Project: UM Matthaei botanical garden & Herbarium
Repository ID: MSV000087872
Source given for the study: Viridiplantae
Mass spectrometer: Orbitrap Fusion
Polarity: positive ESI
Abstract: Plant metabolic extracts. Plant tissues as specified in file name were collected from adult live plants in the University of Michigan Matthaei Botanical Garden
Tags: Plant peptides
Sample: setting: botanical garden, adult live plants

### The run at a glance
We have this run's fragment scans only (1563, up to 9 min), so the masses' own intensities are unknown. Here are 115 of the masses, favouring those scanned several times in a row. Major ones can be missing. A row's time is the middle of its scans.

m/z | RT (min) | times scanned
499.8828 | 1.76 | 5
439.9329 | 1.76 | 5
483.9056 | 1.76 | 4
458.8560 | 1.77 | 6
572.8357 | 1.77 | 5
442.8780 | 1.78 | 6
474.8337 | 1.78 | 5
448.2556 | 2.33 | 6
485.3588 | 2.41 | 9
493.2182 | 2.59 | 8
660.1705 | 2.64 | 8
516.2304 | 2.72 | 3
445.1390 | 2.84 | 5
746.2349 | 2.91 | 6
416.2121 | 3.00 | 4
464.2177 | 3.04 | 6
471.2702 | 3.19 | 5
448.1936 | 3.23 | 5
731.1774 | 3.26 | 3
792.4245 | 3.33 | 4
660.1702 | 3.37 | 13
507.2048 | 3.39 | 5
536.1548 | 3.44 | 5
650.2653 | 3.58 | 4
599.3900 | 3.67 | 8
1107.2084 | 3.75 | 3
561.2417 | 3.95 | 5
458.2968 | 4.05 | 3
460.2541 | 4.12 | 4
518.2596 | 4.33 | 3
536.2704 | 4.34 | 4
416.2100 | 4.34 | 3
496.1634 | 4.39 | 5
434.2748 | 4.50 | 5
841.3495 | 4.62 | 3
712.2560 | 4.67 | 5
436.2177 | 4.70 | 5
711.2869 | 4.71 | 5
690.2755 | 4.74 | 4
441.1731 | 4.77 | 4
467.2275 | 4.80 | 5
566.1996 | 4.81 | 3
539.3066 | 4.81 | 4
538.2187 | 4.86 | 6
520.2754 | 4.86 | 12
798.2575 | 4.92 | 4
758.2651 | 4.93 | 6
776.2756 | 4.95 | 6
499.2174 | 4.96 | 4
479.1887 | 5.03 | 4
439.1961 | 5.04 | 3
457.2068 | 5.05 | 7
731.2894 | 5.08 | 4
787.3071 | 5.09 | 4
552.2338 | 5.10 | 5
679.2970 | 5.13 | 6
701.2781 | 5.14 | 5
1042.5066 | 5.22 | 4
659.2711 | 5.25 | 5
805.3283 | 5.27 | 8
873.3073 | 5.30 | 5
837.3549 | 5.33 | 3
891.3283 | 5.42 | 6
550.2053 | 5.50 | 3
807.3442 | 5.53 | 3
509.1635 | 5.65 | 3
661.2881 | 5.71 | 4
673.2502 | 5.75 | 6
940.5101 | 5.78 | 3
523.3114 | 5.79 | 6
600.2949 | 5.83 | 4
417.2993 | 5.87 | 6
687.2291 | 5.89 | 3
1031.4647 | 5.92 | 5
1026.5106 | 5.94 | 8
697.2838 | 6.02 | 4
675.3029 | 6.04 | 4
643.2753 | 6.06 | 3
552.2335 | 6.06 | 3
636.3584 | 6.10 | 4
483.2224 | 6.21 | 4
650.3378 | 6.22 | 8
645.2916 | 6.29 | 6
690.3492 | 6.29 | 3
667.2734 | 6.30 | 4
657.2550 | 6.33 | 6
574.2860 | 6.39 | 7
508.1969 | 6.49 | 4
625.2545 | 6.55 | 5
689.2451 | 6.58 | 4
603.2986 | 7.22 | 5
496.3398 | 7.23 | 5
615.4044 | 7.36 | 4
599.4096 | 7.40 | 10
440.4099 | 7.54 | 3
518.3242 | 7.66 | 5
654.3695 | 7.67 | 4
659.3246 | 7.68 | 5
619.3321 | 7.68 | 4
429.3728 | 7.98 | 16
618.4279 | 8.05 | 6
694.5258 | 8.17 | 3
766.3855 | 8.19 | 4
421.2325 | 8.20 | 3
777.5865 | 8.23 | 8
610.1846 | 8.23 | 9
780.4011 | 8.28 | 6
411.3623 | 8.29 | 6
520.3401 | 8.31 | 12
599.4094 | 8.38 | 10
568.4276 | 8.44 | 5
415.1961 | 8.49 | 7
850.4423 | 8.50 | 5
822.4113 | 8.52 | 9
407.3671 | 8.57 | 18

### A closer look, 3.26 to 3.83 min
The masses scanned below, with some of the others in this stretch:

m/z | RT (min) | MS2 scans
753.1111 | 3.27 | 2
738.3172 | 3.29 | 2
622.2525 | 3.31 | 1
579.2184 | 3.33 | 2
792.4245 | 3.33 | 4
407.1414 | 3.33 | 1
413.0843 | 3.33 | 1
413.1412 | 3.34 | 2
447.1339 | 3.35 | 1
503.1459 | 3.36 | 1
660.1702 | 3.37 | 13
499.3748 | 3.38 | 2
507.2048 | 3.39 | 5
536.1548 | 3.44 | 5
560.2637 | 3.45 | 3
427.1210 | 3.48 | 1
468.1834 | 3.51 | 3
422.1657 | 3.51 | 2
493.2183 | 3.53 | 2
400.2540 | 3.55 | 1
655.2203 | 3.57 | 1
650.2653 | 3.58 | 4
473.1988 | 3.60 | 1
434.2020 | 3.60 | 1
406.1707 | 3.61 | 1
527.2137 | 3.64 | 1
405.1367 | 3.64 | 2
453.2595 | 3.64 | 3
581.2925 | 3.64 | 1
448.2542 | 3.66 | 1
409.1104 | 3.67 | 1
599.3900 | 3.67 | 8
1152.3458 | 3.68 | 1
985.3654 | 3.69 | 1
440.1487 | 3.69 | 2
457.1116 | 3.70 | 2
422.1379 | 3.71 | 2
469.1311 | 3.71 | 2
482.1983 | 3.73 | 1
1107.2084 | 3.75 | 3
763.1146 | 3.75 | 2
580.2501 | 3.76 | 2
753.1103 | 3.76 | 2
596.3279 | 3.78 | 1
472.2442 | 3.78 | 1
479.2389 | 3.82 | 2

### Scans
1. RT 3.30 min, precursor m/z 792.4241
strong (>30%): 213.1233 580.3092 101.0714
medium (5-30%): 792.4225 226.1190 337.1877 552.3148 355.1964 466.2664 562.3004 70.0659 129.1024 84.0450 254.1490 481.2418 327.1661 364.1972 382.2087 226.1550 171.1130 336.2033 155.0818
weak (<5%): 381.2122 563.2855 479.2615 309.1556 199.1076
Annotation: C36H58N9O11+; most likely C36H57N9O11 as [M+H]+. No structure assigned.
Assigned peaks:
  m/z 792.4225 C36H58N9O11+ precursor
  m/z 580.3092 C26H42N7O8+
  m/z 481.2418 C21H33N6O7+
  m/z 355.1964 C15H31O9+
  m/z 336.2033 C16H26N5O3+
  m/z 254.1490 C10H18N6O2+•
  m/z 226.1550 C11H20N3O2+
  m/z 226.1190 C10H16N3O3+
  m/z 213.1233 C10H17N2O3+
  m/z 199.1076 C9H15N2O3+
  m/z 171.1130 C8H15N2O2+
  m/z 155.0818 C7H11N2O2+
  m/z 129.1024 C6H13N2O+
  m/z 101.0714 C4H9N2O+
  m/z 84.0450 C4H6NO+
  m/z 70.0659 C4H8N+

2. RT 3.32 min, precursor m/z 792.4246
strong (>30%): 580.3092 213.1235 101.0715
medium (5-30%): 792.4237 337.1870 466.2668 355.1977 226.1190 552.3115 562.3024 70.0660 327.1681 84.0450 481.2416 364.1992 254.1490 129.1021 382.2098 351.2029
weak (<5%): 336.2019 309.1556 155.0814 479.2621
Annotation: C36H58N9O11+; most likely C36H57N9O11 as [M+H]+. No structure assigned.
Assigned peaks:
  m/z 792.4237 C36H58N9O11+ precursor
  m/z 580.3092 C26H42N7O8+
  m/z 562.3024 C30H44NO9+
  m/z 481.2416 C21H33N6O7+
  m/z 336.2019 C15H30NO7+
  m/z 327.1681 C15H19N8O+
  m/z 226.1190 C10H16N3O3+
  m/z 213.1235 C10H17N2O3+
  m/z 155.0814 C7H11N2O2+
  m/z 129.1021 C6H13N2O+
  m/z 101.0715 C4H9N2O+
  m/z 84.0450 C4H6NO+
  m/z 70.0660 C4H8N+

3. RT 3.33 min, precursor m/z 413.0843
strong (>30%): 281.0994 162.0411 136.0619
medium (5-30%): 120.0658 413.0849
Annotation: Low-mass fragments fit 162.0411 C6H4N5O+, 136.0619 C5H6N5+, 120.0658 C4H10NO3+.

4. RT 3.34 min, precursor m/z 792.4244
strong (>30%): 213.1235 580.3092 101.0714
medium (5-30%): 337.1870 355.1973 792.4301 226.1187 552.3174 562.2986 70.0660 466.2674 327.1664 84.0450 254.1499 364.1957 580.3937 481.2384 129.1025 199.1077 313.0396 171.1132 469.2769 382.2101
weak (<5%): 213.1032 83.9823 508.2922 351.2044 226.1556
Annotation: C36H58N9O11+; most likely C36H57N9O11 as [M+H]+. No structure assigned.
Assigned peaks:
  m/z 792.4301 C36H58N9O11+ precursor
  m/z 580.3092 C26H42N7O8+
  m/z 351.2044 C18H23N8+
  m/z 254.1499 C12H20N3O3+
  m/z 226.1556 C11H20N3O2+
  m/z 226.1187 C10H16N3O3+
  m/z 213.1235 C10H17N2O3+
  m/z 213.1032 C13H13N2O+
  m/z 199.1077 C9H15N2O3+
  m/z 171.1132 C8H15N2O2+
  m/z 129.1025 C6H13N2O+
  m/z 101.0714 C4H9N2O+
  m/z 84.0450 C4H6NO+
  m/z 70.0660 C4H8N+

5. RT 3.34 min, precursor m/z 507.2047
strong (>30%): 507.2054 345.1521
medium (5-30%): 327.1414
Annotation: C20H36NaO13+; most likely C20H36O13 as [M+Na]+. No structure assigned.
Assigned peaks:
  m/z 507.2054 C20H36NaO13+ precursor
  m/z 345.1521 C14H26NaO8+
  m/z 327.1414 C14H24NaO7+

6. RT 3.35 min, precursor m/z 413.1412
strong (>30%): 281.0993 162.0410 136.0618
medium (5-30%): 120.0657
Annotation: Putatively N6-Threonylcarbamoyladenosine (C15H20N6O8, [M+H]+): CC(O)C(NC(=O)Nc1ncnc2c1ncn2C1OC(CO)C(O)C1O)C(=O)O Stereochemistry is not determined. (Purine nucleosides).
Assigned peaks:
  m/z 281.0993 C10H13N6O4+
  m/z 162.0410 C6H4N5O+
  m/z 136.0618 C5H6N5+ protonated adenine
  m/z 120.0657 C4H10NO3+

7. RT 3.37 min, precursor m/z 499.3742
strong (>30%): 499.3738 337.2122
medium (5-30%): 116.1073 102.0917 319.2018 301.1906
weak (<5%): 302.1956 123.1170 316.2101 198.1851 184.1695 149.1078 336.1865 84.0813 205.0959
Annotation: Low-mass fragments fit 149.1078 C9H13N2+, 123.1170 C9H15+, 116.1073 C6H14NO+, 102.0917 C5H12NO+.

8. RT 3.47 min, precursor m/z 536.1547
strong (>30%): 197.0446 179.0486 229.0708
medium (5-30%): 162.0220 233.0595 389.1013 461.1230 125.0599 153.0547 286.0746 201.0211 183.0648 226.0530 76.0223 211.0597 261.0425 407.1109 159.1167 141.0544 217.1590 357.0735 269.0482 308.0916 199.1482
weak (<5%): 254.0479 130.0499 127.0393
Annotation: C20H30N3O12S+; most likely C20H29N3O12S as [M+H]+. No structure assigned. Likely class: Carboxylic acids and derivatives.
Assigned peaks:
  m/z 461.1230 C18H25N2O10S+ (C2H5NO2 lost)
  m/z 407.1109 C15H23N2O9S+
  m/z 389.1013 C15H21N2O8S+
  m/z 286.0746 C12H16NO5S+
  m/z 269.0482 C12H13O5S+
  m/z 261.0425 C10H13O6S+
  m/z 254.0479 C11H12NO4S+
  m/z 229.0708 C10H13O6+
  m/z 226.0530 C10H12NO3S+
  m/z 217.1590 C15H21O+
  m/z 211.0597 C10H11O5+
  m/z 199.1482 C15H19+
  m/z 197.0446 C9H9O5+
  m/z 183.0648 C9H11O4+
  m/z 162.0220 C5H8NO3S+
  m/z 159.1167 C12H15+
  m/z 153.0547 C8H9O3+
  m/z 141.0544 C7H9O3+
  m/z 130.0499 C5H8NO3+
  m/z 127.0393 C6H7O3+
  m/z 125.0599 C7H9O2+
  m/z 76.0223 C2H6NS+

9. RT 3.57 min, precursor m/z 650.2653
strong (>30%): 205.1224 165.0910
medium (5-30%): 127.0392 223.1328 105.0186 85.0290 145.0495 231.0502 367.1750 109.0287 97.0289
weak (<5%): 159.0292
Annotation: C28H44NO16+; most likely C28H40O16 as [M+NH4]+. No structure assigned.
Assigned peaks:
  m/z 367.1750 C19H27O7+
  m/z 231.0502 C9H11O7+
  m/z 223.1328 C13H19O3+
  m/z 205.1224 C13H17O2+
  m/z 165.0910 C10H13O2+
  m/z 159.0292 C6H7O5+
  m/z 145.0495 C6H9O4+
  m/z 127.0392 C6H7O3+
  m/z 109.0287 C6H5O2+
  m/z 105.0186 C3H5O4+
  m/z 97.0289 C5H5O2+
  m/z 85.0290 C4H5O2+

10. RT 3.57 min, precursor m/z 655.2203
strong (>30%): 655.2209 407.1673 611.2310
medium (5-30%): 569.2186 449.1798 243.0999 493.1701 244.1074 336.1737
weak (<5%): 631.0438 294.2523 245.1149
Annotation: Comes out with scan 9, and the two masses fit one molecule, C28H40O16, as [M+NH4]+ there and [M+Na]+ here. That would make the ion C28H40NaO16+.
Assigned peaks:
  m/z 655.2209 C28H40NaO16+ precursor
  m/z 611.2310 C27H40NaO14+ (CO2 lost)
  m/z 407.1673 C19H28NaO8+
  m/z 245.1149 C13H18NaO3+
  m/z 243.0999 C13H16NaO3+

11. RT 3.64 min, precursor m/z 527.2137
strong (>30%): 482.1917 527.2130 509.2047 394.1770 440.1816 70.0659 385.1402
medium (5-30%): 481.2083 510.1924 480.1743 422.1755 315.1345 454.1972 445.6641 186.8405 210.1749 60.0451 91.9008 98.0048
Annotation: Composition C26H31N4O8+; not identified further. Likely class: Carboxylic acids and derivatives.
Assigned peaks:
  m/z 527.2130 C26H31N4O8+ precursor
  m/z 509.2047 C26H29N4O7+ (H2O lost)
  m/z 482.1917 C25H28N3O7+ (CH3NO lost)
  m/z 481.2083 C25H29N4O6+ (CH2O2 lost)
  m/z 454.1972 C24H28N3O6+ (C2H3NO2 lost)
  m/z 440.1816 C23H26N3O6+ (C3H5NO2 lost)
  m/z 394.1770 C22H24N3O4+
  m/z 385.1402 C20H21N2O6+
  m/z 315.1345 C17H19N2O4+
  m/z 70.0659 C4H8N+
  m/z 60.0451 C2H6NO+
Structure candidates for C26H30N4O8 [M+H]+, most likely first:
  NC1Cc2ccc(O)c(c2)Oc2ccc(cc2)CC(C(=O)O)NC(=O)C2CCCN2C(=O)C(CO)NC1=O (in silico) (0.08)
  CC(=O)NC1Cc2ccc(O)c(c2)Oc2ccc(cc2)CC(C(=O)O)NC(=O)C(CCCNC=O)NC1=O (in silico) (0.03)
  not listed (0.89)

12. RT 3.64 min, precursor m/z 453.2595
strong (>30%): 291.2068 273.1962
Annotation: C23H37N2O7+; most likely C23H36N2O7 as [M+H]+. No structure assigned. Likely class: Fatty Acyls.
Assigned peaks:
  m/z 291.2068 C17H27N2O2+
  m/z 273.1962 C17H25N2O+
Structure candidates for C23H36N2O7 [M+H]+, most likely first:
  CC(CCCCCC(=O)N1CCCC1c1cccnc1)OC1OC(CO)C(O)C(O)C1O (in silico) (0.15)
  CCCCCC(CC(=O)N1CCCC1c1cccnc1)OC1OC(CO)C(O)C(O)C1O (in silico) (0.05)
  not listed (0.80)

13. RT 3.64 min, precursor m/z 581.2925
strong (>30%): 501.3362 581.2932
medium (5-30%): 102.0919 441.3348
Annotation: Mass differences fit SO3 to 501.3362. Low-mass fragments fit 102.0919 C5H12NO+. Ranked ion formulas (unconfirmed): C26H49N2O8S2+, score 0.13.

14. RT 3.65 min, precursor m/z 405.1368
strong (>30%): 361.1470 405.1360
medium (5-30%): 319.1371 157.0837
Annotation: C15H26NaO11+; most likely C15H26O11 as [M+Na]+. No structure assigned.
Assigned peaks:
  m/z 405.1360 C15H26NaO11+ precursor
  m/z 361.1470 C14H26NaO9+ (CO2 lost)
  m/z 319.1371 C12H24NaO8+ (C3H2O3 lost)
  m/z 157.0837 C6H14NaO3+

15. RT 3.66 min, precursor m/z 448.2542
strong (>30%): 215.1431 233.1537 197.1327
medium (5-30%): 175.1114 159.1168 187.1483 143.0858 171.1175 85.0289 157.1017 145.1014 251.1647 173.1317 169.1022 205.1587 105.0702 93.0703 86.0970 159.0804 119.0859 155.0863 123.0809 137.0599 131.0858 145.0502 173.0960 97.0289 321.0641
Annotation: C21H38NO9+; most likely C21H34O9 as [M+NH4]+. No structure assigned. Likely class: Prenol lipids.
Assigned peaks:
  m/z 251.1647 C15H23O3+
  m/z 233.1537 C15H21O2+
  m/z 215.1431 C15H19O+
  m/z 205.1587 C14H21O+
  m/z 197.1327 C15H17+
  m/z 187.1483 C14H19+
  m/z 175.1114 C12H15O+
  m/z 173.1317 C13H17+
  m/z 173.0960 C12H13O+
  m/z 171.1175 C13H15+
  m/z 169.1022 C13H13+
  m/z 159.1168 C12H15+
  m/z 159.0804 C11H11O+
  m/z 157.1017 C12H13+
  m/z 155.0863 C12H11+
  m/z 145.1014 C11H13+
  m/z 145.0502 C6H9O4+
  m/z 143.0858 C11H11+
  m/z 137.0599 C8H9O2+
  m/z 131.0858 C10H11+
  m/z 123.0809 C8H11O+
  m/z 119.0859 C9H11+
  m/z 105.0702 C8H9+
  m/z 97.0289 C5H5O2+
  m/z 93.0703 C7H9+
  m/z 85.0289 C4H5O2+

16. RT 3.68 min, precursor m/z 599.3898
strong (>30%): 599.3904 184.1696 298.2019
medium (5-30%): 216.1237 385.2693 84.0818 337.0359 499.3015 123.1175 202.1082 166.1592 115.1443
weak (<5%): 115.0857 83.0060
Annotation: Ranked ion formulas (unconfirmed): C31H55N2O9+, score 0.59. If C31H55N2O9+: assigned ions: 499.3015 C25H43N2O8+, 385.2693 C20H37N2O5+, 298.2019 C16H28NO4+, 216.1237 C10H18NO4+, 202.1082 C9H16NO4+, 184.1696 C11H22NO+, 166.1592 C11H20N+, 123.1175 C9H15+, 115.0857 C5H11N2O+, 84.0818 C5H10N+.

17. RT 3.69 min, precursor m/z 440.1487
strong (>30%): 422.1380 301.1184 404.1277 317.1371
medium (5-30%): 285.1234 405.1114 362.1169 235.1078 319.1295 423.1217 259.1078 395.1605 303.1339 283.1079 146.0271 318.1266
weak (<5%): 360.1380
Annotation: C19H26N3O7S+; most likely C19H25N3O7S as [M+H]+. No structure assigned.
Assigned peaks:
  m/z 423.1217 C19H23N2O7S+ (NH3 lost)
  m/z 422.1380 C19H24N3O6S+ (H2O lost)
  m/z 405.1114 C19H21N2O6S+ (H2O + NH3 lost)
  m/z 404.1277 C19H22N3O5S+ (2 H2O lost)
  m/z 362.1169 C17H20N3O4S+ (C2H6O3 lost)
  m/z 360.1380 C18H22N3O3S+ (CH4O4 lost)
  m/z 319.1295 C16H19N2O5+
  m/z 318.1266 C16H20N3O2S+
  m/z 317.1371 C16H19N3O4+•
  m/z 303.1339 C16H19N2O4+
  m/z 301.1184 C16H17N2O4+
  m/z 285.1234 C16H17N2O3+
  m/z 283.1079 C16H15N2O3+
  m/z 259.1078 C14H15N2O3+
  m/z 235.1078 C12H15N2O3+
  m/z 146.0271 C5H8NO2S+

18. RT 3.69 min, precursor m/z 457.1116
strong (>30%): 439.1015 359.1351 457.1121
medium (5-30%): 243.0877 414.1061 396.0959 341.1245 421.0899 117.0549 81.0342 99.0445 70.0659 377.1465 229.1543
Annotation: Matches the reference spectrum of flavin mononucleotide. Formula C17H21N4O9P, ion [M+H]+, structure Cc1cc2nc3c(=O)[nH]c(=O)nc-3n(CC(O)C(O)C(O)COP(=O)(O)O)c2cc1C. (Flavin nucleotides).
Assigned peaks:
  m/z 457.1121 C17H22N4O9P+ precursor
  m/z 439.1015 C17H20N4O8P+ (H2O lost)
  m/z 421.0899 C17H18N4O7P+ (2 H2O lost)
  m/z 414.1061 C16H21N3O8P+ (HNCO lost)
  m/z 396.0959 C16H19N3O7P+ (CH3NO2 lost)
  m/z 377.1465 C17H21N4O6+ (HPO3 lost)
  m/z 359.1351 C17H19N4O5+ (H3PO4 lost)
  m/z 243.0877 C12H11N4O2+
  m/z 117.0549 C5H9O3+
  m/z 99.0445 C5H7O2+
  m/z 81.0342 C5H5O+
  m/z 70.0659 C4H8N+

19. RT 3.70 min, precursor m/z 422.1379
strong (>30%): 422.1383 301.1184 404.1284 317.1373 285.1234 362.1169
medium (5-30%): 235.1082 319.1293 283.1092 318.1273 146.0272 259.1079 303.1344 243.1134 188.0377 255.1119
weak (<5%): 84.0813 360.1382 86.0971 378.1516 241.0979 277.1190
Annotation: Appears at about the same time as scan 17, and the two masses fit one molecule, C19H25N3O7S, as [M+H]+ there and [M+H-H2O]+ here. So this ion is probably C19H24N3O6S+.
Assigned peaks:
  m/z 422.1383 C19H24N3O6S+ precursor
  m/z 404.1284 C19H22N3O5S+ (H2O lost)
  m/z 362.1169 C17H20N3O4S+ (C2H4O2 lost)
  m/z 360.1382 C18H22N3O3S+ (CH2O3 lost)
  m/z 319.1293 C16H19N2O5+
  m/z 318.1273 C16H20N3O2S+
  m/z 317.1373 C16H19N3O4+•
  m/z 303.1344 C16H19N2O4+
  m/z 301.1184 C16H17N2O4+
  m/z 285.1234 C16H17N2O3+
  m/z 277.1190 C14H17N2O4+
  m/z 259.1079 C14H15N2O3+
  m/z 243.1134 C14H15N2O2+
  m/z 241.0979 C14H13N2O2+
  m/z 235.1082 C12H15N2O3+
  m/z 188.0377 C7H10NO3S+
  m/z 146.0272 C5H8NO2S+
  m/z 86.0971 C5H12N+
  m/z 84.0813 C5H10N+

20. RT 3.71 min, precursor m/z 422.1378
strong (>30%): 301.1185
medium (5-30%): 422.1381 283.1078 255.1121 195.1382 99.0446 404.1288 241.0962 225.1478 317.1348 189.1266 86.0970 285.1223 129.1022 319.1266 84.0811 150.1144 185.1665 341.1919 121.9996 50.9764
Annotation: Appears at about the same time as scan 17, and together they fit one molecule, C19H25N3O7S, as [M+H]+ there and [M+H-H2O]+ here. The ion is then C19H24N3O6S+.
Assigned peaks:
  m/z 422.1381 C19H24N3O6S+ precursor
  m/z 404.1288 C19H22N3O5S+ (H2O lost)
  m/z 301.1185 C16H17N2O4+
  m/z 283.1078 C16H15N2O3+
  m/z 255.1121 C15H15N2O2+
  m/z 225.1478 C13H21O3+
  m/z 195.1382 C12H19O2+
  m/z 129.1022 C6H13N2O+
  m/z 99.0446 C5H7O2+
  m/z 86.0970 C5H12N+
  m/z 84.0811 C5H10N+

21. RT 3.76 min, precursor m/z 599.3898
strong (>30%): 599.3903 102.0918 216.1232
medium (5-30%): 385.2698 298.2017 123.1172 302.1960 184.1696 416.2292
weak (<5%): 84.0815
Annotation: Ranked ion formulas (unconfirmed): C31H55N2O9+, score 0.58. If C31H55N2O9+: assigned ions: 416.2292 C20H34NO8+, 385.2698 C20H37N2O5+, 302.1960 C15H28NO5+, 298.2017 C16H28NO4+, 216.1232 C10H18NO4+, 184.1696 C11H22NO+, 123.1172 C9H15+, 102.0918 C5H12NO+, 84.0815 C5H10N+.

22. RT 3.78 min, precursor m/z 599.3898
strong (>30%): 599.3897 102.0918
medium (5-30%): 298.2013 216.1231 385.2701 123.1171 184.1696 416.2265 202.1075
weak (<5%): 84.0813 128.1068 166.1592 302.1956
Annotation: Ranked ion formulas (unconfirmed): C31H55N2O9+, score 0.58. If C31H55N2O9+: assigned ions: 385.2701 C20H37N2O5+, 302.1956 C15H28NO5+, 298.2013 C16H28NO4+, 216.1231 C10H18NO4+, 202.1075 C9H16NO4+, 184.1696 C11H22NO+, 166.1592 C11H20N+, 128.1068 C7H14NO+, 123.1171 C9H15+, 102.0918 C5H12NO+, 84.0813 C5H10N+.

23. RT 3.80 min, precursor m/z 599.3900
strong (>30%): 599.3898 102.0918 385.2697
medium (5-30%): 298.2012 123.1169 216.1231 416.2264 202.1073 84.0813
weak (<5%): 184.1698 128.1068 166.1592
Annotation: Ranked ion formulas (unconfirmed): C31H55N2O9+, score 0.67. If C31H55N2O9+: fragments: 385.2697 C20H37N2O5+, 298.2012 C16H28NO4+, 216.1231 C10H18NO4+, 202.1073 C9H16NO4+, 184.1698 C11H22NO+, 166.1592 C11H20N+, 128.1068 C7H14NO+, 123.1169 C9H15+, 102.0918 C5H12NO+, 84.0813 C5H10N+.

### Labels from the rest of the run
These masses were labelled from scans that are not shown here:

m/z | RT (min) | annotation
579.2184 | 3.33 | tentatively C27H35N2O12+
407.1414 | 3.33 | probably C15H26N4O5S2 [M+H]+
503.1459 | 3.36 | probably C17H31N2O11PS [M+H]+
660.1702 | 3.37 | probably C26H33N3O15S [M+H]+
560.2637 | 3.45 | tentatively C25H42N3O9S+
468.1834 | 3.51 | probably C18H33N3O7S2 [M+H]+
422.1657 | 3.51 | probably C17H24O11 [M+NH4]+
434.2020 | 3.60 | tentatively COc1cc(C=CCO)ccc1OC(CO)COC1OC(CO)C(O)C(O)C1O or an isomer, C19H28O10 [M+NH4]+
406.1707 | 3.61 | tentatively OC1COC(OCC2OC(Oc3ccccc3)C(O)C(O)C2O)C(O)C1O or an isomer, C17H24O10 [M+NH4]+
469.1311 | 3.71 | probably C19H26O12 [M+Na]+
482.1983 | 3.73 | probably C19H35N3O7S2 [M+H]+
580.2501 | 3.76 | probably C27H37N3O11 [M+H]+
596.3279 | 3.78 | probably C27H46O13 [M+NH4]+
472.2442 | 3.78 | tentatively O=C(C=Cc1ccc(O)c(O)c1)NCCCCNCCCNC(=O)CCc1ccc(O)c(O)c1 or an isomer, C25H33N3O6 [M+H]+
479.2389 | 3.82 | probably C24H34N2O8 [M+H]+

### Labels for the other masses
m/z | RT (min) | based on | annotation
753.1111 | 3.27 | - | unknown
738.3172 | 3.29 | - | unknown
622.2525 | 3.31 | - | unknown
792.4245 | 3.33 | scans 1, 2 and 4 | probably C36H57N9O11 [M+H]+
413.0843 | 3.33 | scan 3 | unknown
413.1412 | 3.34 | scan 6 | putatively N6-Threonylcarbamoyladenosine, C15H20N6O8 [M+H]+
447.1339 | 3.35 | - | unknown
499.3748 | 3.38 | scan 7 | unknown
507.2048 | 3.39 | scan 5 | probably C20H36O13 [M+Na]+
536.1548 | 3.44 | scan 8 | probably C20H29N3O12S [M+H]+
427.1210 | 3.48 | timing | probably [M+Na]+ of the molecule that gives 422.1657 (C17H24O11)
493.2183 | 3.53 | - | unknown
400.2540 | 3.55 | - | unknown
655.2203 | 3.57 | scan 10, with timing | probably [M+Na]+ of the molecule that gives 650.2653 (C28H40O16)
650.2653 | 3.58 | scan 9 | probably C28H40O16 [M+NH4]+
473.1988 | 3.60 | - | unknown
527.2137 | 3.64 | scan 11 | C26H31N4O8+
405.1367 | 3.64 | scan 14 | probably C15H26O11 [M+Na]+
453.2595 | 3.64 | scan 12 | probably C23H36N2O7 [M+H]+
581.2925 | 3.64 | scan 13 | unknown
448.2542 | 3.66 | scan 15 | probably C21H34O9 [M+NH4]+
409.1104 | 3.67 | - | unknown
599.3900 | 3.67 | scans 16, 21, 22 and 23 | unknown
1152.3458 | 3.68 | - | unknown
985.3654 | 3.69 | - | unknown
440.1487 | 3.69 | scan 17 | probably C19H25N3O7S [M+H]+
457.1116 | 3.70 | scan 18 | putatively flavin mononucleotide, C17H21N4O9P [M+H]+
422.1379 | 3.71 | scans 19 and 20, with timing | probably [M+H-H2O]+ of the molecule that gives 440.1487 (C19H25N3O7S)
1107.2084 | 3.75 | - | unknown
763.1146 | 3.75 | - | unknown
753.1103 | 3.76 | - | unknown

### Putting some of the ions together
- At 3.51 min, 2 masses probably come from one molecule, C17H24O11: 422.1657 [M+NH4]+ and 427.1210 [M+Na]+.
- At 3.58 min, 2 masses probably come from one molecule, C28H40O16: 650.2653 [M+NH4]+ and 655.2203 [M+Na]+.
- At 3.69 min, 2 masses probably come from one molecule, C19H25N3O7S: 440.1487 [M+H]+ and 422.1379 [M+H-H2O]+.